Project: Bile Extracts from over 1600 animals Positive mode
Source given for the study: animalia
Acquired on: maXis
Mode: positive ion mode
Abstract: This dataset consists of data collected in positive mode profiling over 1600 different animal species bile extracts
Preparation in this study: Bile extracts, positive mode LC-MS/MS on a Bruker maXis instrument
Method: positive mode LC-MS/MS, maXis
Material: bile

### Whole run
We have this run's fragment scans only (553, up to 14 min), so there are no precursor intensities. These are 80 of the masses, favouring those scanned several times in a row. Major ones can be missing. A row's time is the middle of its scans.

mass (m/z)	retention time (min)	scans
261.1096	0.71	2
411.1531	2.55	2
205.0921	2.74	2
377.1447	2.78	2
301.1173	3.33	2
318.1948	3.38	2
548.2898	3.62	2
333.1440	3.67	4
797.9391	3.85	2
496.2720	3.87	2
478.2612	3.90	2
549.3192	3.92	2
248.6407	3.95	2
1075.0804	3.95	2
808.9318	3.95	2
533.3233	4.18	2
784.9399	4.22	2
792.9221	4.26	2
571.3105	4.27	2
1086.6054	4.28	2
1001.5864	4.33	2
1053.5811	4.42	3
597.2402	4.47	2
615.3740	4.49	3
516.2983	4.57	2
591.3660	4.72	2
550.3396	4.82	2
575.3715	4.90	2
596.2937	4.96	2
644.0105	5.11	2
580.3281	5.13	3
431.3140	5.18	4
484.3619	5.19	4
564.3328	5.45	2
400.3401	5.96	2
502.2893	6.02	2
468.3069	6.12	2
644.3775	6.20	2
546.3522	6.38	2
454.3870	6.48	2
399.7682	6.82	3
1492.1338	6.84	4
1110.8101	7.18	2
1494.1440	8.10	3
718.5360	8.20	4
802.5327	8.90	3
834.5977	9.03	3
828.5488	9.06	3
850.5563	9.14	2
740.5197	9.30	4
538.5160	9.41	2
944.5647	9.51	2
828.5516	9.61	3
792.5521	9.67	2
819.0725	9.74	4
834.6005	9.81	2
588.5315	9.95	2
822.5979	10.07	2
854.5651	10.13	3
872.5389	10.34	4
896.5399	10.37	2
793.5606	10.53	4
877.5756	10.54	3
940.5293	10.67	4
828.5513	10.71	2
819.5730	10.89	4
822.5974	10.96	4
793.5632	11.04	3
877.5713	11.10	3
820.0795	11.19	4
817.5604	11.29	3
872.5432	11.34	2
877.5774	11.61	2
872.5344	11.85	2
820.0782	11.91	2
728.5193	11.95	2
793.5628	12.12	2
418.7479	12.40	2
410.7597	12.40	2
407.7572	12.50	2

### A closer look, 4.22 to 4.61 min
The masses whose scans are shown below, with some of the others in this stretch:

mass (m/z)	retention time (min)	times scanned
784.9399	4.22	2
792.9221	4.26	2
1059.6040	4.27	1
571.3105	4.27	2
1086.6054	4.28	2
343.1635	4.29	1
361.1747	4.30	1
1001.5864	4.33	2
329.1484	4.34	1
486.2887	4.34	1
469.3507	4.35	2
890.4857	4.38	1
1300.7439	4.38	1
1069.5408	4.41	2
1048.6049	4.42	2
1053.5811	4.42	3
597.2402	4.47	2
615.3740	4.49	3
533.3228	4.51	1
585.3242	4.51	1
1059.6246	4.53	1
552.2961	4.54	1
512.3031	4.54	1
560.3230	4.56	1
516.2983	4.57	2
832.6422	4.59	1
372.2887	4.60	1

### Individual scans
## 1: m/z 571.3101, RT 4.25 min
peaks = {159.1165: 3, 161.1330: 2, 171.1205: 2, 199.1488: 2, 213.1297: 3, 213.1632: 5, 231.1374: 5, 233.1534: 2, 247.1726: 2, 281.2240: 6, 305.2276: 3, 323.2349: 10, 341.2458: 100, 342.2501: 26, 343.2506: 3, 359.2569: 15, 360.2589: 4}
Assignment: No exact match. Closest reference: Cholic acid glucuronide, CC(CCC(=O)O)C1CCC2C3C(O)CC4CC(OC5OC(C(=O)O)C(O)C(O)C5O)CCC4(C)C3CC(O)C12C ([M+H]+ 585.3269), shifted by -14.0157 (-CH2). Likely C29H46O11, observed as [M+H]+. Reads as one CH2 fewer (demethylated form or lower homolog).
Peak formulas, by exact mass:
159.1165 C12H15+
161.1330 C12H17+
199.1488 C15H19+
213.1297 C15H17O+
213.1632 C16H21+
231.1374 C15H19O2+
233.1534 C15H21O2+
305.2276 C23H29+
341.2458 C23H33O2+
359.2569 C23H35O3+

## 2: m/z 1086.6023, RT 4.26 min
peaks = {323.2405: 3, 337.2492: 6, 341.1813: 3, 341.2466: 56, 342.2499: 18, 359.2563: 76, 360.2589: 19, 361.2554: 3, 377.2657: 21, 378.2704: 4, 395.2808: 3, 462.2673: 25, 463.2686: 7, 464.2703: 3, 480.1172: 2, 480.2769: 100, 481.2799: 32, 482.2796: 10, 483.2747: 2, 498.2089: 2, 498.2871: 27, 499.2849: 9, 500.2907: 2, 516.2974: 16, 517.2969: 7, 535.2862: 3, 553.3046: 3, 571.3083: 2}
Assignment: Best ion formula, uncertain: C52H96NO18S2+. Another ion of the same compound would help confirm this. Confidence 0.57.
Peak formulas, by exact mass:
341.2466 C23H33O2+
359.2563 C23H35O3+

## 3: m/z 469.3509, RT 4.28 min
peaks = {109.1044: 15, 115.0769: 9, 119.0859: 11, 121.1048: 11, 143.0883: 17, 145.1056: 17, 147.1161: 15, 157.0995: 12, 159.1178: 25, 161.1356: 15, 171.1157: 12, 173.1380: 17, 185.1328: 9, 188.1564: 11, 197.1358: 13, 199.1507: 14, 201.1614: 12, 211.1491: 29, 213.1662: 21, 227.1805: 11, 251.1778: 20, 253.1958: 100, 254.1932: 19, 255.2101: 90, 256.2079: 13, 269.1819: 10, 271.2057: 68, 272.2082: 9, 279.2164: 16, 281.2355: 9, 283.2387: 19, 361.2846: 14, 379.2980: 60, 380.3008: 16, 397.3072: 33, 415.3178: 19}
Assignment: Ion C27H49O6+, likely [M+H]+ of C27H48O6; structure open. Confidence 0.97. Likely class: Steroids and steroid derivatives.
Ranked candidates for C27H48O6 [M+H]+:
CC(C(O)CCC(C)(O)CO)C1CCC2C3C(O)CC4CC(O)CCC4(C)C3CC(O)C12C (in silico), p=9%
CC(C(O)CCC(CO)CO)C1CCC2C3C(O)CC4CC(O)CCC4(C)C3CC(O)C12C (in silico), p=4%
none of these, p=87%
Peak formulas, by exact mass:
115.0769 C6H11O2+
119.0859 C9H11+
147.1161 C11H15+
159.1178 C12H15+
171.1157 C13H15+
185.1328 C14H17+
211.1491 C16H19+
227.1805 C17H23+
251.1778 C19H23+
253.1958 C19H25+
255.2101 C19H27+
279.2164 C14H31O5+
379.2980 C27H39O+
397.3072 C27H41O2+
415.3178 C27H43O3+

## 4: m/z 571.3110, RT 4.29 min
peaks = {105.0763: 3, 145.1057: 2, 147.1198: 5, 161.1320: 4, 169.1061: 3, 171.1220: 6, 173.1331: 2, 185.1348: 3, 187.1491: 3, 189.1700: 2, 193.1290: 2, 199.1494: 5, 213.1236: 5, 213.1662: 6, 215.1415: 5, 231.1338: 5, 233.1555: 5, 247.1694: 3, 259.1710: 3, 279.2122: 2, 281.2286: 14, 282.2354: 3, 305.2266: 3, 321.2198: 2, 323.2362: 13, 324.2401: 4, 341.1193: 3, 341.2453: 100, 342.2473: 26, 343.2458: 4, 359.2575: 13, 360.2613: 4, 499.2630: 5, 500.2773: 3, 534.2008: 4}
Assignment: Ion C29H47O11+, likely [M+H]+ of C29H46O11; structure open. Confidence 0.90. Likely class: Steroids and steroid derivatives.
Ranked candidates for C29H46O11 [M+H]+:
CC(CC(=O)O)C1CCC2C3C(O)CC4CC(OC5OC(C(=O)O)C(O)C(O)C5O)CCC4(C)C3CC(O)C12C (in silico), p=14%
none of these, p=86%
Peak formulas, by exact mass:
199.1494 C15H19+
215.1415 C15H19O+
233.1555 C15H21O2+
281.2286 C21H29+
341.2453 C23H33O2+
359.2575 C23H35O3+

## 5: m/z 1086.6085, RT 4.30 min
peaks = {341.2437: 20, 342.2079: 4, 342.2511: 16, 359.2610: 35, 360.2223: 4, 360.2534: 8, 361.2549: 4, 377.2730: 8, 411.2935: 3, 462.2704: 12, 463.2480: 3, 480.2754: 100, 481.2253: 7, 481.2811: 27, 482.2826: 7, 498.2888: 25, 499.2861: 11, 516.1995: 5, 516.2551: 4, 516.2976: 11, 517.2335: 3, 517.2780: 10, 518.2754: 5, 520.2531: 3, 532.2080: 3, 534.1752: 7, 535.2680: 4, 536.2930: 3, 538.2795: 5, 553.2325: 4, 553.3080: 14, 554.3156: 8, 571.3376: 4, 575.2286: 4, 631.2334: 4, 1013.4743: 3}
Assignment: Best ion formula, uncertain: C52H96NO18S2+. Another ion of the same compound would help confirm this. Confidence 0.65.
Peak formulas, by exact mass:
360.2223 C18H34NO4S+
360.2534 C22H34NO3+
377.2730 C20H41O4S+

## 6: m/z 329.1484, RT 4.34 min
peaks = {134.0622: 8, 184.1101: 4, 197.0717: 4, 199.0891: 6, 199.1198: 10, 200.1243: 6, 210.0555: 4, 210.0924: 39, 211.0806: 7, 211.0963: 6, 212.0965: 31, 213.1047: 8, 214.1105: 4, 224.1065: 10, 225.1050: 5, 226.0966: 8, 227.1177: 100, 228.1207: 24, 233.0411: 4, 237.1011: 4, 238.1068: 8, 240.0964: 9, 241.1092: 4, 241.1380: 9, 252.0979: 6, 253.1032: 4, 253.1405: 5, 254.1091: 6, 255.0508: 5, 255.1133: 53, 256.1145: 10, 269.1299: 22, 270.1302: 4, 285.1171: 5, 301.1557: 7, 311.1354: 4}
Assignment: Ion C18H21N2O4+, likely [M+H]+ of C18H20N2O4; structure open. Confidence 0.85.
Ranked candidates for C18H20N2O4 [M+H]+:
C=CC1=C(C)C(=O)NC1=Cc1[nH]c(C=O)c(CCC(=O)OC)c1C, p=15%
C=CC1=C(C)C(=Cc2[nH]c(C=O)c(CCC(=O)OC)c2C)NC1=O, p=8%
CCC1=C2CCc3c([nH]c(C=O)c3CCC(=O)OC)C=C2NC1=O, p=5%
none of these, p=72%
Peak formulas, by exact mass:
197.0717 C12H9N2O+
210.0555 C13H8NO2+
210.0924 C14H12NO+
224.1065 C15H14NO+
227.1177 C14H15N2O+
237.1011 C15H13N2O+
238.1068 C12H16NO4+
255.1133 C15H15N2O2+
269.1299 C16H17N2O2+
301.1557 C17H21N2O3+

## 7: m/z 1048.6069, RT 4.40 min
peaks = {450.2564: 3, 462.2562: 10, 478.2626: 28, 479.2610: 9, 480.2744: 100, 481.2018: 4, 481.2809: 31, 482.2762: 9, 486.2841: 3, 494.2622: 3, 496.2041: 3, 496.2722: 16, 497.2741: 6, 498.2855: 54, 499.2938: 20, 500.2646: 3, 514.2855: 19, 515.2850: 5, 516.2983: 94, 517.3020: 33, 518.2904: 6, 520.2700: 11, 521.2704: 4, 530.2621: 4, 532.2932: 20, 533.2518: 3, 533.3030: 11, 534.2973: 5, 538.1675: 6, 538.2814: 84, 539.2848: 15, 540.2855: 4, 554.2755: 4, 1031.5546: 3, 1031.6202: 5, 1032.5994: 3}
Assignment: Composition C52H94N3O14S2+; not identified further. Another ion of the same compound would help confirm this. Confidence 0.92.

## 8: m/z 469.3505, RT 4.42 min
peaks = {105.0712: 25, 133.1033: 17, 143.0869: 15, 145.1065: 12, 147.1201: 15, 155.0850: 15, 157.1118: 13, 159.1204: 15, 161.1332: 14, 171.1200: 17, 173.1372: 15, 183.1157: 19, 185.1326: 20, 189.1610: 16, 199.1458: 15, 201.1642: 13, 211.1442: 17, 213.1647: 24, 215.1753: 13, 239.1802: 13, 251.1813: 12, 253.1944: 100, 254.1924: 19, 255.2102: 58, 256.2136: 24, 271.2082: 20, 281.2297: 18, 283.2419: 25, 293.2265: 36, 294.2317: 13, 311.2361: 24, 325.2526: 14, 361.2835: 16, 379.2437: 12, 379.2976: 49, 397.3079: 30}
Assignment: Composition C27H49O6+; not identified further. This scan alone may not settle the call.

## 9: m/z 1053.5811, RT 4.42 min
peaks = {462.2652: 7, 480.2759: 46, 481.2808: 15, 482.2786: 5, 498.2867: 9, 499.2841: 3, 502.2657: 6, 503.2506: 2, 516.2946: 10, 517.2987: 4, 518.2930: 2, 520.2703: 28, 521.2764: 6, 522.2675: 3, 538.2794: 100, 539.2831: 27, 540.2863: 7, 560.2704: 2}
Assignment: Composition C52H90N2NaO14S2+; not identified further. Much of the strong signal is not assigned to this ion.

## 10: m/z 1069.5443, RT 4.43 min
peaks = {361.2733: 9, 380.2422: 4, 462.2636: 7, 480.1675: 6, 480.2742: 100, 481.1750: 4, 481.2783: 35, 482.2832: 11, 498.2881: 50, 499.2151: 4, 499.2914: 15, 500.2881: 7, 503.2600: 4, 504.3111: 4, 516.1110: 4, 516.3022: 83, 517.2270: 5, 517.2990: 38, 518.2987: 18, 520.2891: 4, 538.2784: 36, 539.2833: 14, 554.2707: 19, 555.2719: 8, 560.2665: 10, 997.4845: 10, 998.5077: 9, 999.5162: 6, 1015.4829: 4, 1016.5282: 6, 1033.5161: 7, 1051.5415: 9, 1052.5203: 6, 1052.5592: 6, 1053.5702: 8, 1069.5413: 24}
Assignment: Composition C52H90KN2O14S2+; not identified further. Another ion of the same compound would help confirm this. Confidence 0.94.
Peak formulas, by exact mass:
998.5077 C49H85KNO13S2+
1016.5282 C49H87KNO14S2+
1051.5415 C52H88KN2O13S2+
1052.5203 C52H87KNO14S2+
1069.5413 precursor

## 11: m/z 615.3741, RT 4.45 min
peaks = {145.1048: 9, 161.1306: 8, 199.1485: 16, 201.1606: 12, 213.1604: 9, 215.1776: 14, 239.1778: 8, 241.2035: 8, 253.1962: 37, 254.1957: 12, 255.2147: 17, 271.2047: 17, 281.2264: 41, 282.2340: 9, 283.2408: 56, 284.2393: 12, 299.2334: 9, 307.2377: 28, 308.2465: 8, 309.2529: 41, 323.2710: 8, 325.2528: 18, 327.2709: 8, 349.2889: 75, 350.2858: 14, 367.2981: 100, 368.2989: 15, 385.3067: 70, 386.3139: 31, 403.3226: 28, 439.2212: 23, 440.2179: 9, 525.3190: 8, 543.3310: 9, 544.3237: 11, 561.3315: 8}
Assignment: Composition C32H55O11+; not identified further. This scan alone may not settle the call.

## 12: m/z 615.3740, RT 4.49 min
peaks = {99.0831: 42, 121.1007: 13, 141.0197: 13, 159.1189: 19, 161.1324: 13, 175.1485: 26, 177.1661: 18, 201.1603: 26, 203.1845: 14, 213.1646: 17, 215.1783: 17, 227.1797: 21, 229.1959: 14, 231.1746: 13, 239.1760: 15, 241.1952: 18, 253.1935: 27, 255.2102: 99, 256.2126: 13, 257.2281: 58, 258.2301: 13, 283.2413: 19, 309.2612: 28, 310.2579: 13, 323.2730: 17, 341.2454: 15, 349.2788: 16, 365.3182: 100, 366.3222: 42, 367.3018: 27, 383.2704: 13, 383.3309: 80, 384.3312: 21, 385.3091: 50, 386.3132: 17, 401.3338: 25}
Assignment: Composition C32H55O11+; not identified further. This scan alone may not settle the call.

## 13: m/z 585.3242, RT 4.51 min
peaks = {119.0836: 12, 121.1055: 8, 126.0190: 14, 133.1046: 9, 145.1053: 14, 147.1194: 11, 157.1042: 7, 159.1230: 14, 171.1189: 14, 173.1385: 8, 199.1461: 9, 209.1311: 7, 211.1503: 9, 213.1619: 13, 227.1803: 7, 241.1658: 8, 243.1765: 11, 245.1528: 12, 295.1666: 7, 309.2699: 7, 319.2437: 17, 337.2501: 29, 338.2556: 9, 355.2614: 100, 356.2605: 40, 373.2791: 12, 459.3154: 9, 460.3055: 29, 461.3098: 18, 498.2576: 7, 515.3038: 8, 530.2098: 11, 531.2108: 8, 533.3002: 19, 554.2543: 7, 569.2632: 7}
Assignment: Composition C30H49O11+; not identified further. Confidence 0.91. Likely class: Steroids and steroid derivatives.
Ranked candidates for C30H48O11 [M+H]+:
Cholic acid glucuronide, CC(CCC(=O)O)C1CCC2C3C(O)CC4CC(OC5OC(C(=O)O)C(O)C(O)C5O)CCC4(C)C3CC(O)C12C, p=15%
choloyl-24-O-(beta-glucuronate), CC(CCC(=O)OC1OC(C(=O)O)C(O)C(O)C1O)C1CCC2C3C(O)CC4CC(O)CCC4(C)C3CC(O)C12C, p=10%
hyocholoyl-24-O-(beta-glucuronate), CC(CCC(=O)OC1OC(C(=O)O)C(O)C(O)C1O)C1CCC2C3C(O)C(O)C4CC(O)CCC4(C)C3CCC12C, p=4%
none of these, p=71%
Peak formulas, by exact mass:
209.1311 C16H17+
211.1503 C16H19+
227.1803 C17H23+
243.1765 C17H23O+
245.1528 C16H21O2+
319.2437 C24H31+
355.2614 C24H35O2+
459.3154 C28H43O5+
461.3098 C24H45O8+
533.3002 C26H45O11+

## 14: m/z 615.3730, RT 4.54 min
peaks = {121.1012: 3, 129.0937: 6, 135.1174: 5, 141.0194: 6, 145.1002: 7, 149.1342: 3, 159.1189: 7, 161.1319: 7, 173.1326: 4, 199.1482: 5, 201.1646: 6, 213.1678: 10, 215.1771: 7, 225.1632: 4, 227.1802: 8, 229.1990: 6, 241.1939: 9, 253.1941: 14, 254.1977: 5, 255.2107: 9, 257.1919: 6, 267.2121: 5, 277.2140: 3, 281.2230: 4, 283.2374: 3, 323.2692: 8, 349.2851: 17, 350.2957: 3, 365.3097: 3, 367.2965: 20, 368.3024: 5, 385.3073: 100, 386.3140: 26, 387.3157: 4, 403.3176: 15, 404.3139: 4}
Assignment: Ion C32H55O11+, likely [M+H]+ of C32H54O11; structure open. Confidence 0.93. Likely class: Steroids and steroid derivatives.
Peak formulas, by exact mass:
135.1174 C10H15+
141.0194 C6H5O4+
145.1002 C11H13+
161.1319 C12H17+
199.1482 C15H19+
201.1646 C15H21+
227.1802 C17H23+
241.1939 C18H25+
253.1941 C19H25+
255.2107 C19H27+
257.1919 C18H25O+
267.2121 C20H27+
385.3073 C26H41O2+
403.3176 C26H43O3+

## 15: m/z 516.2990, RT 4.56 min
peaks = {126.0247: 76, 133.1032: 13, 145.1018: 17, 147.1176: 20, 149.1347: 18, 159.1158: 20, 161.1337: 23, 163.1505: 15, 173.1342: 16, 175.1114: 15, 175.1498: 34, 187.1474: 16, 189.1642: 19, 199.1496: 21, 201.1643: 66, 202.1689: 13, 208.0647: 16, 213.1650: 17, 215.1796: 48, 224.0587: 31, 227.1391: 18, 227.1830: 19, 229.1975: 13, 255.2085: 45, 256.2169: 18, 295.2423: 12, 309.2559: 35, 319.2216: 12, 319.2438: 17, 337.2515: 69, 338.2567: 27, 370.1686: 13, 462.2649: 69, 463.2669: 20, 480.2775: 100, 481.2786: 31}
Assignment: [M+H]+ of C26H45NO7S; best candidate, uncertain: CC(CC(O)C(=O)NCCS(=O)(=O)O)C1CCC2C3C(O)CC4CC(O)CCC4(C)C3CCC12C. Confidence 0.54. Likely class: Steroids and steroid derivatives.
Ranked candidates for C26H45NO7S [M+H]+:
CC(CC(O)C(=O)NCCS(=O)(=O)O)C1CCC2C3C(O)CC4CC(O)CCC4(C)C3CCC12C, p=54%
none of these, p=46%
Peak formulas, by exact mass:
145.1018 C11H13+
147.1176 C11H15+
159.1158 C12H15+
161.1337 C12H17+
173.1342 C13H17+
175.1114 C12H15O+
175.1498 C13H19+
187.1474 C14H19+
189.1642 C14H21+
199.1496 C15H19+
201.1643 C15H21+
208.0647 C7H14NO4S+
213.1650 C16H21+
215.1796 C16H23+
224.0587 C7H14NO5S+
227.1830 C14H27S+
309.2559 C23H33+
337.2515 C24H33O+
370.1686 C18H28NO5S+
480.2775 C26H42NO5S+

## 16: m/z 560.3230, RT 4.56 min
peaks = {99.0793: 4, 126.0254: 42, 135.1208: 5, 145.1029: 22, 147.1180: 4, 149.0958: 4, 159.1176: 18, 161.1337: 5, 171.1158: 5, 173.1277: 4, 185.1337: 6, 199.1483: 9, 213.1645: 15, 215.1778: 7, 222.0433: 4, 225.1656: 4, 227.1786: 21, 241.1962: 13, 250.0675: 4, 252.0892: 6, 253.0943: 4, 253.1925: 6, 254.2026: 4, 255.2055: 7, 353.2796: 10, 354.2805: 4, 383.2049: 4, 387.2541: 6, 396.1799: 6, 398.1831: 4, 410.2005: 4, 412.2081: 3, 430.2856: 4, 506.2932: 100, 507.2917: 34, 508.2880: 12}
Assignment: Ion C28H50NO8S+, likely [M+H]+ of C28H49NO8S; structure open. Confidence 0.71.
Ranked candidates for C28H49NO8S [M+H]+:
CC(CCC(=O)N(CCO)CCS(=O)(=O)O)C1CCC2C3C(O)CC4CC(O)CCC4(C)C3CC(O)C12C, p=23%
none of these, p=77%
Peak formulas, by exact mass:
99.0793 C6H11O+
159.1176 C12H15+
161.1337 C12H17+
171.1158 C13H15+
185.1337 C14H17+
199.1483 C15H19+
213.1645 C16H21+
215.1778 C16H23+
222.0433 C7H12NO5S+
227.1786 C17H23+
241.1962 C18H25+
387.2541 C21H39O4S+
506.2932 C28H44NO5S+

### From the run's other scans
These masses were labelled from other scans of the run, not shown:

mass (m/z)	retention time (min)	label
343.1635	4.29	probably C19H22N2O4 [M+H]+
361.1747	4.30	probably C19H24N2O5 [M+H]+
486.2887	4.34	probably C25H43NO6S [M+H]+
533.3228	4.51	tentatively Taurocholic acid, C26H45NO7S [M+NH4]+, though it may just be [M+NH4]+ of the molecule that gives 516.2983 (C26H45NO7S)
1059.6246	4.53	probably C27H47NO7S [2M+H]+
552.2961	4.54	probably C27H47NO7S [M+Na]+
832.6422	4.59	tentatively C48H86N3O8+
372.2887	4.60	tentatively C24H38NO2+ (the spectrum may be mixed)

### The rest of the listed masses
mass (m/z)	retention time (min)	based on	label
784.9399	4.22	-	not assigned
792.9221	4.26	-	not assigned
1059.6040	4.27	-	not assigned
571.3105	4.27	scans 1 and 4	probably C29H46O11 [M+H]+
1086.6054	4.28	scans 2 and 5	tentatively C52H96NO18S2+
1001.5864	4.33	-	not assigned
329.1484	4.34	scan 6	probably C18H20N2O4 [M+H]+
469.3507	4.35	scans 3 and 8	probably C27H48O6 [M+H]+
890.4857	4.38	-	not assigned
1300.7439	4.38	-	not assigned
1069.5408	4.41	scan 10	probably C52H90KN2O14S2+
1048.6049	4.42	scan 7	probably C52H94N3O14S2+
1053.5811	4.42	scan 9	probably C52H90N2NaO14S2+ (the spectrum may be mixed)
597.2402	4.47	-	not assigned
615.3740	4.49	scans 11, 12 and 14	probably C32H54O11 [M+H]+
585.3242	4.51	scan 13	C30H49O11+
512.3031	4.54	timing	probably [M+H-H2O]+ of the molecule that gives 1059.6246 (C27H47NO7S)
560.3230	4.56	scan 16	probably C28H49NO8S [M+H]+
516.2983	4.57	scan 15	tentatively CC(CC(O)C(=O)NCCS(=O)(=O)O)C1CCC2C3C(O)CC4CC(O)CCC4(C)C3CCC12C, C26H45NO7S [M+H]+

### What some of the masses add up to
- At 4.53 min, 2 masses probably come from one molecule, C27H47NO7S: 1059.6246 [2M+H]+ and 512.3031 [M+H-H2O]+.